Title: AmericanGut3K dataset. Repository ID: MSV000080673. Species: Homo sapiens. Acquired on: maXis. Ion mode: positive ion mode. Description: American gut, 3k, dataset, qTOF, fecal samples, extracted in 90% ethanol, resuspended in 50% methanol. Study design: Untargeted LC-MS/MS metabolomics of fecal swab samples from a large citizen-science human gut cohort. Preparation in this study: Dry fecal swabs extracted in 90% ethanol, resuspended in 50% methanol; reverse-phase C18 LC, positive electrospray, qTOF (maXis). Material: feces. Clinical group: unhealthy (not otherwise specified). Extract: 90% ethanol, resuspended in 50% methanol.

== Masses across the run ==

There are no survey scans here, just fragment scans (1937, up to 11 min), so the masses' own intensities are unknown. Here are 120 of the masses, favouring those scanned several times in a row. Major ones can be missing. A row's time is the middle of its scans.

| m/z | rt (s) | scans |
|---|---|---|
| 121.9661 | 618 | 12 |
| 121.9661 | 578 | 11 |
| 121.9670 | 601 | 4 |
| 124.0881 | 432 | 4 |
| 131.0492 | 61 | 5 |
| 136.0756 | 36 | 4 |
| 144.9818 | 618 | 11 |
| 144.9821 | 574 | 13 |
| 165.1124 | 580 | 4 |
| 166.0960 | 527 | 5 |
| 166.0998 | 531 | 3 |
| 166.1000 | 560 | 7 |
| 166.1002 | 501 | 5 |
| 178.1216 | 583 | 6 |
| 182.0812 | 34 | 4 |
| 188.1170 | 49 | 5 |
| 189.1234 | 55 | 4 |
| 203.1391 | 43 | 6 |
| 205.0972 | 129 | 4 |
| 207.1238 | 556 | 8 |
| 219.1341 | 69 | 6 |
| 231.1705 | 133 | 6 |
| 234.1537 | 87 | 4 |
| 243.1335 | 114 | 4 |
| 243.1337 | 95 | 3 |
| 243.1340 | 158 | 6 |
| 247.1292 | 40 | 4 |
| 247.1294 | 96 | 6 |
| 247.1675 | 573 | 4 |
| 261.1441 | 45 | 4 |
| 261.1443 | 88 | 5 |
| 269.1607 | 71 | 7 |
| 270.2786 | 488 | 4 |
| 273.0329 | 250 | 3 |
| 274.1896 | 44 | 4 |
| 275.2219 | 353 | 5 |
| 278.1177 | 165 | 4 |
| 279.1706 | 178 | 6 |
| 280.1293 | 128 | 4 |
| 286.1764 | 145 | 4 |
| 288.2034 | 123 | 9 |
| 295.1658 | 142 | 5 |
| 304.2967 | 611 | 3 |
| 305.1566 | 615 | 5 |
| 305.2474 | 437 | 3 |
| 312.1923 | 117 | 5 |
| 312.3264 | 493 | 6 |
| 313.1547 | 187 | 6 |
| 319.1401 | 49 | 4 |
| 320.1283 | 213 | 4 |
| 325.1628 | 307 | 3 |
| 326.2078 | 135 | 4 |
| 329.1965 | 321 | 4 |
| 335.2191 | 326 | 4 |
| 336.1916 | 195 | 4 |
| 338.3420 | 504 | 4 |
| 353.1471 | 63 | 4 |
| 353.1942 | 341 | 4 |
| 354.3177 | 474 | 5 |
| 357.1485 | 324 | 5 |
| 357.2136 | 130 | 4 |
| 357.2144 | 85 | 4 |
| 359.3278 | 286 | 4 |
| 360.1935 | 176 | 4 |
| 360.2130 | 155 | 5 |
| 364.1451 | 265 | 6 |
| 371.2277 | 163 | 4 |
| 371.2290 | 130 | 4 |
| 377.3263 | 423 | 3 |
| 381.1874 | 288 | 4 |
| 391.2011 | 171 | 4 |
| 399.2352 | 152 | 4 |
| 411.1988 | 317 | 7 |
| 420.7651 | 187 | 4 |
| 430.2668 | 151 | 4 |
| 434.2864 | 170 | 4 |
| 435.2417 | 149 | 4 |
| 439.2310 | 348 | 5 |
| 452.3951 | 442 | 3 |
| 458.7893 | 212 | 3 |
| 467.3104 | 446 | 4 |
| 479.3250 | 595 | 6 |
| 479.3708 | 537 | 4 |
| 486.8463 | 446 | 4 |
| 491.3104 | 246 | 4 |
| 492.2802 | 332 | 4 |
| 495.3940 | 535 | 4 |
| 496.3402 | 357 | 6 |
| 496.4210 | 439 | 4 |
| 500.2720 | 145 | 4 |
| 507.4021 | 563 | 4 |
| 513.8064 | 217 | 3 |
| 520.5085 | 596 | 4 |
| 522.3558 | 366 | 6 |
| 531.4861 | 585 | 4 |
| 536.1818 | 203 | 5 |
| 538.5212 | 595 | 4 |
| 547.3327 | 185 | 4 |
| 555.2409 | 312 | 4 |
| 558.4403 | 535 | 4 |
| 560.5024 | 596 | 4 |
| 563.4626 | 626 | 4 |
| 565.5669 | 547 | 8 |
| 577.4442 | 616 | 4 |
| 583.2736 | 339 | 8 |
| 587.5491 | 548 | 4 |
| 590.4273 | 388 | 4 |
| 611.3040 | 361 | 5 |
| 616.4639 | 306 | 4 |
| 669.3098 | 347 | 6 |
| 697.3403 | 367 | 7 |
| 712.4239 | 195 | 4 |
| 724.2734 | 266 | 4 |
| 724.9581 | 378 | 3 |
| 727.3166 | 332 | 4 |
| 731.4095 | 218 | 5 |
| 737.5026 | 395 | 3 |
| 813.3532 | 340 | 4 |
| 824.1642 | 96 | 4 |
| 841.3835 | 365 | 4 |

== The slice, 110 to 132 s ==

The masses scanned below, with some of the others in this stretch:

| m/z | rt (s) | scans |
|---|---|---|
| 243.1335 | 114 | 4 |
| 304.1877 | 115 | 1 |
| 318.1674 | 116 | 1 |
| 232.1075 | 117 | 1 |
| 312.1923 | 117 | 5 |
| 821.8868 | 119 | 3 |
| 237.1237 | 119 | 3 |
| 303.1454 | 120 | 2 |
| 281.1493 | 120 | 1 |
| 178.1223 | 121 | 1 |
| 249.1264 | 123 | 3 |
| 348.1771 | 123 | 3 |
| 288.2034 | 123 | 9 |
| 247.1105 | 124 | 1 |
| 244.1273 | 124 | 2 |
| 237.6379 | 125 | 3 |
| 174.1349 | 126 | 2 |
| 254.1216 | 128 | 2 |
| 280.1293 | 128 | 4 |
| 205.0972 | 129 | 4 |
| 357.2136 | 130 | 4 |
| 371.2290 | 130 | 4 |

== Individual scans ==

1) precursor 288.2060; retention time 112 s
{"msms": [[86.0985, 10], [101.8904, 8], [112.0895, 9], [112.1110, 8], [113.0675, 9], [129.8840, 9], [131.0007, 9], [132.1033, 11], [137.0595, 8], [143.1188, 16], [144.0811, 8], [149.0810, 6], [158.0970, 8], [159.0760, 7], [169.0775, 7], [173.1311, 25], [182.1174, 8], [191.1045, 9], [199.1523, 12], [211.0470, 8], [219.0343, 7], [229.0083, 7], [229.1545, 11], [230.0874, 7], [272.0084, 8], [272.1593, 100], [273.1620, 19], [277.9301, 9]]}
By mass alone: 158.0970 C11H12N+, 144.0811 C10H10N+, 143.1188 C7H15N2O+.

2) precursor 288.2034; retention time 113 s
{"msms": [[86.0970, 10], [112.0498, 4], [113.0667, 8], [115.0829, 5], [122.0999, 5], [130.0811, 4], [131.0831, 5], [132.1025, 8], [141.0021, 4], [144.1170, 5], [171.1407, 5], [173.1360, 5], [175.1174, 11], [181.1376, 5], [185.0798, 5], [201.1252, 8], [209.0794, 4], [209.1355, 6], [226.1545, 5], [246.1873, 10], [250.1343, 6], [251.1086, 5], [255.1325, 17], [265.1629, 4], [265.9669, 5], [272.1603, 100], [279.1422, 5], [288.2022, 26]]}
By mass alone: 86.0970 C5H12N+.

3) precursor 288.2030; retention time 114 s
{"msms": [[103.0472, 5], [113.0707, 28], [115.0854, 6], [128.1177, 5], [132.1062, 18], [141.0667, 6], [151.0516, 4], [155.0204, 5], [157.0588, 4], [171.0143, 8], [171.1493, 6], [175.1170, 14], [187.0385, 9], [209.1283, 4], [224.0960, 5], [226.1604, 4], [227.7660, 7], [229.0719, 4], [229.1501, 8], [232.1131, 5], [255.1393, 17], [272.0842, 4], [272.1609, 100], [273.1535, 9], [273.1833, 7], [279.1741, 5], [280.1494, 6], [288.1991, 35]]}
By mass alone: 128.1177 C6H14N3+, 113.0707 C5H9N2O+.

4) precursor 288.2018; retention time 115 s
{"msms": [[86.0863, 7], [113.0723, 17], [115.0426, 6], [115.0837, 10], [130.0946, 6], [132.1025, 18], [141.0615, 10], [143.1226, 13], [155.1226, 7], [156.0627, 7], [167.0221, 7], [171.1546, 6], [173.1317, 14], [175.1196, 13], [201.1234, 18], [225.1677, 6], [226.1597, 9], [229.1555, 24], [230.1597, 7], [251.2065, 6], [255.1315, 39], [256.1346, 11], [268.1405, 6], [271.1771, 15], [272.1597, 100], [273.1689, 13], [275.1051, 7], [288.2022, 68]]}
Not annotated.

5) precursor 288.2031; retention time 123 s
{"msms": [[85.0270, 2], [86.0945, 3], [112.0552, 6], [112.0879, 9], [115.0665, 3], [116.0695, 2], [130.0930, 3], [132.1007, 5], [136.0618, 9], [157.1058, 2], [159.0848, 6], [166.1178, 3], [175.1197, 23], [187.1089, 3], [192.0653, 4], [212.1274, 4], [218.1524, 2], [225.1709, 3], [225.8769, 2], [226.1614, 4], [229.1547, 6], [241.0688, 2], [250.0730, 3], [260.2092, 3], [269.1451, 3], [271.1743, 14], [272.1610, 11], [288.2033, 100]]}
Best ion formula, uncertain: C12H26N5O3+. (p = 0.65). Class: Carboxylic acids and derivatives.
Fragment ions: 112.0879 C5H10N3+; 136.0618 C5H6N5+; 166.1178 C5H16N3O3+; 175.1197 C6H15N4O2+; 187.1089 C8H15N2O3+; 218.1524 C12H18N4+•; 225.1709 C11H21N4O+ (loss of CH5NO2); 229.1547 C11H21N2O3+ (loss of CH5N3); 260.2092 C11H26N5O2+ (loss of CO); 288.2033 C12H26N5O3+ (precursor)
Ranked candidates for C12H25N5O3 [M+H]+: LR dipeptide, CC(C)CC(N)C(=O)NC(CCCN=C(N)N)C(=O)O: 9%; Arginylleucine, CC(C)CC(NC(=O)C(N)CCCNC(=N)N)C(=O)O: 8%; NCCCCCC(=O)NC(CCCN=C(N)N)C(=O)O: 4%; isoleucylarginine, CCC(C)C(N)C(=O)NC(CCCN=C(N)N)C(=O)O: 3%; not listed: 76%

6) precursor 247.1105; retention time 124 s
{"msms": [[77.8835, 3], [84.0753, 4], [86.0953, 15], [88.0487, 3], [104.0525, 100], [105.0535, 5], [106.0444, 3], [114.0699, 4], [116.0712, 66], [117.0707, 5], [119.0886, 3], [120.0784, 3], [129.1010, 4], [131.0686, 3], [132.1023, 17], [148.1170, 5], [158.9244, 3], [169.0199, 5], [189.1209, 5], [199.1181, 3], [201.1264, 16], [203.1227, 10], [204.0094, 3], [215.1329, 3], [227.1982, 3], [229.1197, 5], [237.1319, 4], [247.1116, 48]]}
Likely Methionylproline, CSCCC(N)C(=O)N1CCCC1C(=O)O or a close isomer (C10H18N2O3S, [M+H]+). (p = 0.72). Class: Carboxylic acids and derivatives. A better scan would help confirm this.
Fragment ions: 104.0525 C4H10NS+; 116.0712 C5H10NO2+; 117.0707 C9H9+; 132.1023 C6H14NO2+; 203.1227 C9H19N2OS+ (loss of CO2); 247.1116 C10H19N2O3S+ (precursor)

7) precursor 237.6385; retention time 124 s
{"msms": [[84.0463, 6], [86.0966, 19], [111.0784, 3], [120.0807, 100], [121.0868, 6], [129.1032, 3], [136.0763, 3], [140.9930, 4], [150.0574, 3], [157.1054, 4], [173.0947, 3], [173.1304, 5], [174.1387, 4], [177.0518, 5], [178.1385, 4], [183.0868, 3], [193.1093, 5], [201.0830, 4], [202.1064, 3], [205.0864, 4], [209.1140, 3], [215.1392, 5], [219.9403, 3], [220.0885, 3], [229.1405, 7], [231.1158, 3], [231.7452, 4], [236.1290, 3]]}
No confident match or formula.

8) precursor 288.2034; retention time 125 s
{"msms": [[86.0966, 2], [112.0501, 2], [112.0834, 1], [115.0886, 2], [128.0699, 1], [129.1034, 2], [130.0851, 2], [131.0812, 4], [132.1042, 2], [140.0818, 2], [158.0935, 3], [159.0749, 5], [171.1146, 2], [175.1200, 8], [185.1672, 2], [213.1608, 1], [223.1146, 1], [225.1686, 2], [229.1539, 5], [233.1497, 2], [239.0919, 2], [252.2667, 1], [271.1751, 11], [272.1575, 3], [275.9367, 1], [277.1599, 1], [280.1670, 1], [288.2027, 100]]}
Formula candidates: C12H26N5O3+ 0.72. Top candidate: [M+H]+ of C12H25N5O3. Assuming C12H26N5O3+: fragments: 271.1751 C12H23N4O3+, 229.1539 C11H21N2O3+, 213.1608 C11H21N2O2+, 175.1200 C6H15N4O2+, 158.0935 C6H12N3O2+, 140.0818 C6H10N3O+, 131.0812 C5H11N2O2+, 129.1034 C6H13N2O+, 128.0699 C6H10NO2+, 112.0501 C4H6N3O+, 86.0966 C5H12N+.

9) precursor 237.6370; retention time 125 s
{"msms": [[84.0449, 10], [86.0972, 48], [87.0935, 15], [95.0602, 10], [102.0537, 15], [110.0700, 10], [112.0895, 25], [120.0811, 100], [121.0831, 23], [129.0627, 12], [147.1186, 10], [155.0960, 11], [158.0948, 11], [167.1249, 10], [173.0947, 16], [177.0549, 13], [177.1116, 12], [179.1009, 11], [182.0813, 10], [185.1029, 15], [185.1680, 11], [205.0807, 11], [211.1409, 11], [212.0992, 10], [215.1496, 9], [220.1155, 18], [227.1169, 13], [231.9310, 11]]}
Unassigned.

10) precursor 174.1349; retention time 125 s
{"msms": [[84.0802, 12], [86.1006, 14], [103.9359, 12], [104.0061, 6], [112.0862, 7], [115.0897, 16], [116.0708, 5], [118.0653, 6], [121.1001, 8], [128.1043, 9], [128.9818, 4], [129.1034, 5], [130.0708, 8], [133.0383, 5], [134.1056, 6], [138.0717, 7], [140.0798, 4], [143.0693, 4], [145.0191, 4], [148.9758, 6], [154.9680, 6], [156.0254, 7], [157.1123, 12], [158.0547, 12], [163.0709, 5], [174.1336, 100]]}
Best ion formula, uncertain: C6H16N5O+. This spectrum alone may not be enough to confirm it.

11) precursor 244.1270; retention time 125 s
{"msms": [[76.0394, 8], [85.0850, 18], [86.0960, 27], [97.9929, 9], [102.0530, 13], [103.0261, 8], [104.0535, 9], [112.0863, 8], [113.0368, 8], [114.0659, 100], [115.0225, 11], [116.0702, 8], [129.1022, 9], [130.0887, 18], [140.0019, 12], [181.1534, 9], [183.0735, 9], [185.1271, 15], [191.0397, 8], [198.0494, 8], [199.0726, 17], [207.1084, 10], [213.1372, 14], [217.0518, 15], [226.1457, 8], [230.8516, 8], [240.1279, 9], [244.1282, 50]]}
By mass alone: 116.0702 C5H10NO2+, 114.0659 C4H8N3O+, 112.0863 C5H10N3+, 86.0960 C5H12N+, 76.0394 C2H6NO2+.

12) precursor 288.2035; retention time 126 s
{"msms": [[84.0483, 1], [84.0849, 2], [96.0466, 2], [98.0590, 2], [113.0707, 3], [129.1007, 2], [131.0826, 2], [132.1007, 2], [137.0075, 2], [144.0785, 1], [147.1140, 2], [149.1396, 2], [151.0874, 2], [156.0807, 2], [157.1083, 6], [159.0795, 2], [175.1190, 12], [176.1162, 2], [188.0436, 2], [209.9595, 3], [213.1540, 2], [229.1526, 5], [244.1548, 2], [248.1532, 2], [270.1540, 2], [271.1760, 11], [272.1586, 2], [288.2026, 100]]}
Formula candidates: C12H26N5O3+ 0.66. Top candidate: [M+H]+ of C12H25N5O3. Assuming C12H26N5O3+: peaks explained: 271.1760 C12H23N4O3+, 175.1190 C6H15N4O2+, 157.1083 C6H13N4O+, 151.0874 C8H11N2O+, 149.1396 C5H17N4O+, 147.1140 C6H15N2O2+, 131.0826 C5H11N2O2+, 113.0707 C5H9N2O+. Neutral losses: NH3 to 271.1760.

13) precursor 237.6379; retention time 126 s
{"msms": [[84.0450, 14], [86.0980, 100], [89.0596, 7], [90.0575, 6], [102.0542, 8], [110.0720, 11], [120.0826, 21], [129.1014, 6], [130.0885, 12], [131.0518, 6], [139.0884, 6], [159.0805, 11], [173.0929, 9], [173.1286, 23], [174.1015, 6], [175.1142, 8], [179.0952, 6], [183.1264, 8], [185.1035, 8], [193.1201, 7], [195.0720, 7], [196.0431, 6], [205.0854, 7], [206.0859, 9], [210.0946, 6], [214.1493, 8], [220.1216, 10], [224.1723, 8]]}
Unassigned.

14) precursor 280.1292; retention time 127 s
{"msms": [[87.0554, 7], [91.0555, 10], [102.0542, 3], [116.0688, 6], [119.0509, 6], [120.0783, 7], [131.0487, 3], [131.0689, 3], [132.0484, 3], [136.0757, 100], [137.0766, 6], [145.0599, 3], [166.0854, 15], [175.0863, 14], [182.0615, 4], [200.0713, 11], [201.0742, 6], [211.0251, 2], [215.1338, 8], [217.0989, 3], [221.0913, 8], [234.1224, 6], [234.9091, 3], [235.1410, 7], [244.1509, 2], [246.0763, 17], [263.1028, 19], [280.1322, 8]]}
C13H18N3O4+; most likely C13H17N3O4 as [M+H]+. No structure assigned. (p = 0.89). Class: Carboxylic acids and derivatives.
Fragment ions: 87.0554 C3H7N2O+; 136.0757 C8H10NO+; 166.0854 C9H12NO2+; 175.0863 C10H11N2O+; 200.0713 C12H10NO2+; 221.0913 C11H13N2O3+ (loss of C2H5NO); 263.1028 C13H15N2O4+ (loss of NH3); 280.1322 C13H18N3O4+ (precursor)

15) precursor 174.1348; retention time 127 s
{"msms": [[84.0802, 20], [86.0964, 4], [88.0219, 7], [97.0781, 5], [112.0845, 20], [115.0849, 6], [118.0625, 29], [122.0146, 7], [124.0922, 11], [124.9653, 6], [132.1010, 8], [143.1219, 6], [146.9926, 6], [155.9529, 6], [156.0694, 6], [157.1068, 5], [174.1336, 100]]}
No confident match or formula.

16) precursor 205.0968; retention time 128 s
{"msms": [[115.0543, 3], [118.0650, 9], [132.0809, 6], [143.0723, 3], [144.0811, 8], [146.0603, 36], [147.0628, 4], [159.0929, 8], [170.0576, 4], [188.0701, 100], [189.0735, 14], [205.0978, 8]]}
Level 2: Tryptophan | C11H12N2O2 | [M+H]+ | NC(Cc1c[nH]c2ccccc12)C(=O)O Ambiguous: O=C(O)CNCc1c[nH]c2ccccc12 fits too. (Indoles and derivatives).
Fragment ions: 115.0543 C9H7+ (loss of C2H6N2O2); 118.0650 C8H8N+ (loss of C3H5NO2); 132.0809 C9H10N+ (loss of C2H3NO2); 144.0811 C10H10N+ (loss of CH3NO2); 146.0603 C9H8NO+ (loss of C2H5NO); 188.0701 C11H10NO2+ (loss of NH3); 205.0978 C11H13N2O2+ (precursor)

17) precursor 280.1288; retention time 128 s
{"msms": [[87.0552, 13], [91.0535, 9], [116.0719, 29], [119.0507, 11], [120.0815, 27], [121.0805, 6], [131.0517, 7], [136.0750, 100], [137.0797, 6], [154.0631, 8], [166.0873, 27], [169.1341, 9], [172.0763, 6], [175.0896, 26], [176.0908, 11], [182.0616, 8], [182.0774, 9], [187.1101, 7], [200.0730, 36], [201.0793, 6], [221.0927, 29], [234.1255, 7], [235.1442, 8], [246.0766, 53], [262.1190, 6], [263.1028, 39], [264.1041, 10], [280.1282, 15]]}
C13H18N3O4+; most likely C13H17N3O4 as [M+H]+. No structure assigned. A better scan would help confirm this. (p = 0.83).
Fragment ions: 87.0552 C3H7N2O+; 91.0535 C7H7+; 120.0815 C8H10N+; 136.0750 C8H10NO+; 166.0873 C9H12NO2+; 172.0763 C11H10NO+; 221.0927 C11H13N2O3+ (loss of C2H5NO); 262.1190 C13H16N3O3+ (loss of H2O); 263.1028 C13H15N2O4+ (loss of NH3); 280.1282 C13H18N3O4+ (precursor)

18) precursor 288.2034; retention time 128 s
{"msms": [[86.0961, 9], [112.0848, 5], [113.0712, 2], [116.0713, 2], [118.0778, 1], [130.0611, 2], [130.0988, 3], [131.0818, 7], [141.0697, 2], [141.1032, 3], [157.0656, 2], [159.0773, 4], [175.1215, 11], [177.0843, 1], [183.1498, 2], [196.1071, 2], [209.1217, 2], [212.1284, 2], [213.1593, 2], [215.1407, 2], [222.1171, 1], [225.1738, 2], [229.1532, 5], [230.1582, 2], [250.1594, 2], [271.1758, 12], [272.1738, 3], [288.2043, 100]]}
Formula candidates: C12H26N5O3+ 0.90. Top candidate: [M+H]+ of C12H25N5O3. Assuming C12H26N5O3+: fragment formulas: 271.1758 C12H23N4O3+, 213.1593 C11H21N2O2+, 196.1071 C9H14N3O2+, 183.1498 C10H19N2O+, 159.0773 C6H11N2O3+, 141.1032 C7H13N2O+, 131.0818 C5H11N2O2+, 130.0611 C4H8N3O2+, 116.0713 C5H10NO2+, 113.0712 C5H9N2O+, 86.0961 C5H12N+.

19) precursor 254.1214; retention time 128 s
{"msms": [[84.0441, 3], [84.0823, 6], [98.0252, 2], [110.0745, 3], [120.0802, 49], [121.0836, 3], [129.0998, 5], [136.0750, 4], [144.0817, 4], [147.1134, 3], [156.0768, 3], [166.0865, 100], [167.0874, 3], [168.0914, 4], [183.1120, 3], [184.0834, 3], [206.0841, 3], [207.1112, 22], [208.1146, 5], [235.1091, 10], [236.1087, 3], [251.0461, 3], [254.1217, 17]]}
Formula candidates: C13H20NO2S+ 0.49. By mass alone: 120.0802 C8H10N+.

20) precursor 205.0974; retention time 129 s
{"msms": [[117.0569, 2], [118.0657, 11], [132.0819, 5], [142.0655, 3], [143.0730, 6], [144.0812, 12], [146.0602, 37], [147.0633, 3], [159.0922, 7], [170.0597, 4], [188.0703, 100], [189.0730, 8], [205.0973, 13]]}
Neutral formula C11H12N2O2 ([M+H]+); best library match Tryptophan, SMILES NC(Cc1c[nH]c2ccccc12)C(=O)O. Could also be O=C(O)CNCc1c[nH]c2ccccc12. Class: Organoheterocyclic compounds / Indoles and derivatives.
Fragment ions: 118.0657 C8H8N+ (loss of C3H5NO2); 132.0819 C9H10N+ (loss of C2H3NO2); 142.0655 C10H8N+ (loss of CH5NO2); 144.0812 C10H10N+ (loss of CH3NO2); 146.0602 C9H8NO+ (loss of C2H5NO); 159.0922 C10H11N2+ (loss of CH2O2); 170.0597 C11H8NO+ (loss of H2O + NH3); 188.0703 C11H10NO2+ (loss of NH3); 205.0973 C11H13N2O2+ (precursor)

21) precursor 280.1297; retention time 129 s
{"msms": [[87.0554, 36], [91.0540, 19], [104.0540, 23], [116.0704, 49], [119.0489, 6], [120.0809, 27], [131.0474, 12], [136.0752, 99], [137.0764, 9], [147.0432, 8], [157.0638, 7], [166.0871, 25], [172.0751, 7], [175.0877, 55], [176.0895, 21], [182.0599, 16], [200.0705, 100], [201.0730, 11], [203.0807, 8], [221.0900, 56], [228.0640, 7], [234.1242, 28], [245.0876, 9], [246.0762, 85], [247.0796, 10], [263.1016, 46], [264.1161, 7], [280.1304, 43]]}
Formula C13H17N3O4, ion [M+H]+. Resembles asparaginyl-phenylalanine (NC(=O)CC(N)C(=O)NC(Cc1ccccc1)C(=O)O) but not peak for peak; possibly an isomer. (Carboxylic acids and derivatives).
Fragment ions: 87.0554 C3H7N2O+; 91.0540 C7H7+; 120.0809 C8H10N+; 131.0474 C7H5N3+•; 166.0871 C9H12NO2+; 172.0751 C11H10NO+; 175.0877 C10H11N2O+; 182.0599 C12H8NO+; 200.0705 C12H10NO2+; 203.0807 C11H11N2O2+ (loss of C2H7NO2); 234.1242 C12H16N3O2+ (loss of CH2O2); 263.1016 C13H15N2O4+ (loss of NH3); 280.1304 C13H18N3O4+ (precursor)

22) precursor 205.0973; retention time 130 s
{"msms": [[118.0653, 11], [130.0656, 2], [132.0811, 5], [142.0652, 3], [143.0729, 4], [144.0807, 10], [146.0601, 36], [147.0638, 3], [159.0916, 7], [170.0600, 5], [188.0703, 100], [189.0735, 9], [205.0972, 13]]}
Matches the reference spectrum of Tryptophan. Formula C11H12N2O2, ion [M+H]+, structure NC(Cc1c[nH]c2ccccc12)C(=O)O. The spectrum does not separate it from O=C(O)CNCc1c[nH]c2ccccc12. Belongs to Organoheterocyclic compounds / Indoles and derivatives.
Fragment ions: 118.0653 C8H8N+ (loss of C3H5NO2); 130.0656 C9H8N+ (loss of C2H5NO2); 132.0811 C9H10N+ (loss of C2H3NO2); 142.0652 C10H8N+ (loss of CH5NO2); 144.0807 C10H10N+ (loss of CH3NO2); 146.0601 C9H8NO+ (loss of C2H5NO); 159.0916 C10H11N2+ (loss of CH2O2); 170.0600 C11H8NO+ (loss of H2O + NH3); 188.0703 C11H10NO2+ (loss of NH3); 205.0972 C11H13N2O2+ (precursor)

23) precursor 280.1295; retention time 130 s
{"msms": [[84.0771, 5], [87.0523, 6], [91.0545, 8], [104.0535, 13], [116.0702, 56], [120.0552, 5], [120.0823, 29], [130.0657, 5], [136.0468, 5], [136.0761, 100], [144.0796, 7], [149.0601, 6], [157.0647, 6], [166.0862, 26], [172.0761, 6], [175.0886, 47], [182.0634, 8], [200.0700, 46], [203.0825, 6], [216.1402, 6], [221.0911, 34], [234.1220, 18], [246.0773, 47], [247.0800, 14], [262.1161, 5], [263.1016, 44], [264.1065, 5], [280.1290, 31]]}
C13H18N3O4+; most likely C13H17N3O4 as [M+H]+. No structure assigned. (p = 0.93). Class: Carboxylic acids and derivatives.
Fragment ions: 91.0545 C7H7+; 116.0702 C5H10NO2+; 120.0552 C6H6N3+; 130.0657 C9H8N+; 136.0761 C8H10NO+; 149.0601 C9H9O2+; 157.0647 C11H9O+; 166.0862 C9H12NO2+; 172.0761 C11H10NO+; 200.0700 C12H10NO2+; 203.0825 C11H11N2O2+ (loss of C2H7NO2); 221.0911 C11H13N2O3+ (loss of C2H5NO); 263.1016 C13H15N2O4+ (loss of NH3); 280.1290 C13H18N3O4+ (precursor)

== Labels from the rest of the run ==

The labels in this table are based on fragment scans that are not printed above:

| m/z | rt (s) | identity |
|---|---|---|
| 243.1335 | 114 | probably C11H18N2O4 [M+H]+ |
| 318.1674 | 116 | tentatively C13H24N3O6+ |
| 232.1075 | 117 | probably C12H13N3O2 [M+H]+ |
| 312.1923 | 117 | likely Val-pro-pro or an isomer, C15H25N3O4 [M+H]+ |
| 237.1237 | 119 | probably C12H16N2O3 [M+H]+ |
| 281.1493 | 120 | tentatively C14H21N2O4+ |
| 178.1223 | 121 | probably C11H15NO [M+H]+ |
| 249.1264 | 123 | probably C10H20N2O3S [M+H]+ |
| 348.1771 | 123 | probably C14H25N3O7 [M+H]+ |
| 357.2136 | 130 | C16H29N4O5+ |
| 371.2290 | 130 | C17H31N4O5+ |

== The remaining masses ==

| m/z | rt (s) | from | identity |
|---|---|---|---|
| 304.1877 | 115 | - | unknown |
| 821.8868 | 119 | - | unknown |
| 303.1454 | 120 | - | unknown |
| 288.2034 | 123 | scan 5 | tentatively C12H26N5O3+ |
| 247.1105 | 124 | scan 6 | likely Methionylproline or an isomer, C10H18N2O3S [M+H]+ |
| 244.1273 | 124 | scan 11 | unknown |
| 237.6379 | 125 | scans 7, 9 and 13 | unknown |
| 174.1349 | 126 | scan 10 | tentatively C6H16N5O+ |
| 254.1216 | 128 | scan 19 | unknown |
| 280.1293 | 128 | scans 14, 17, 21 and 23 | tentatively asparaginyl-phenylalanine or an isomer, C13H17N3O4 [M+H]+ |
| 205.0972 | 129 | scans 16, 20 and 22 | putatively Tryptophan or an isomer, C11H12N2O2 [M+H]+ |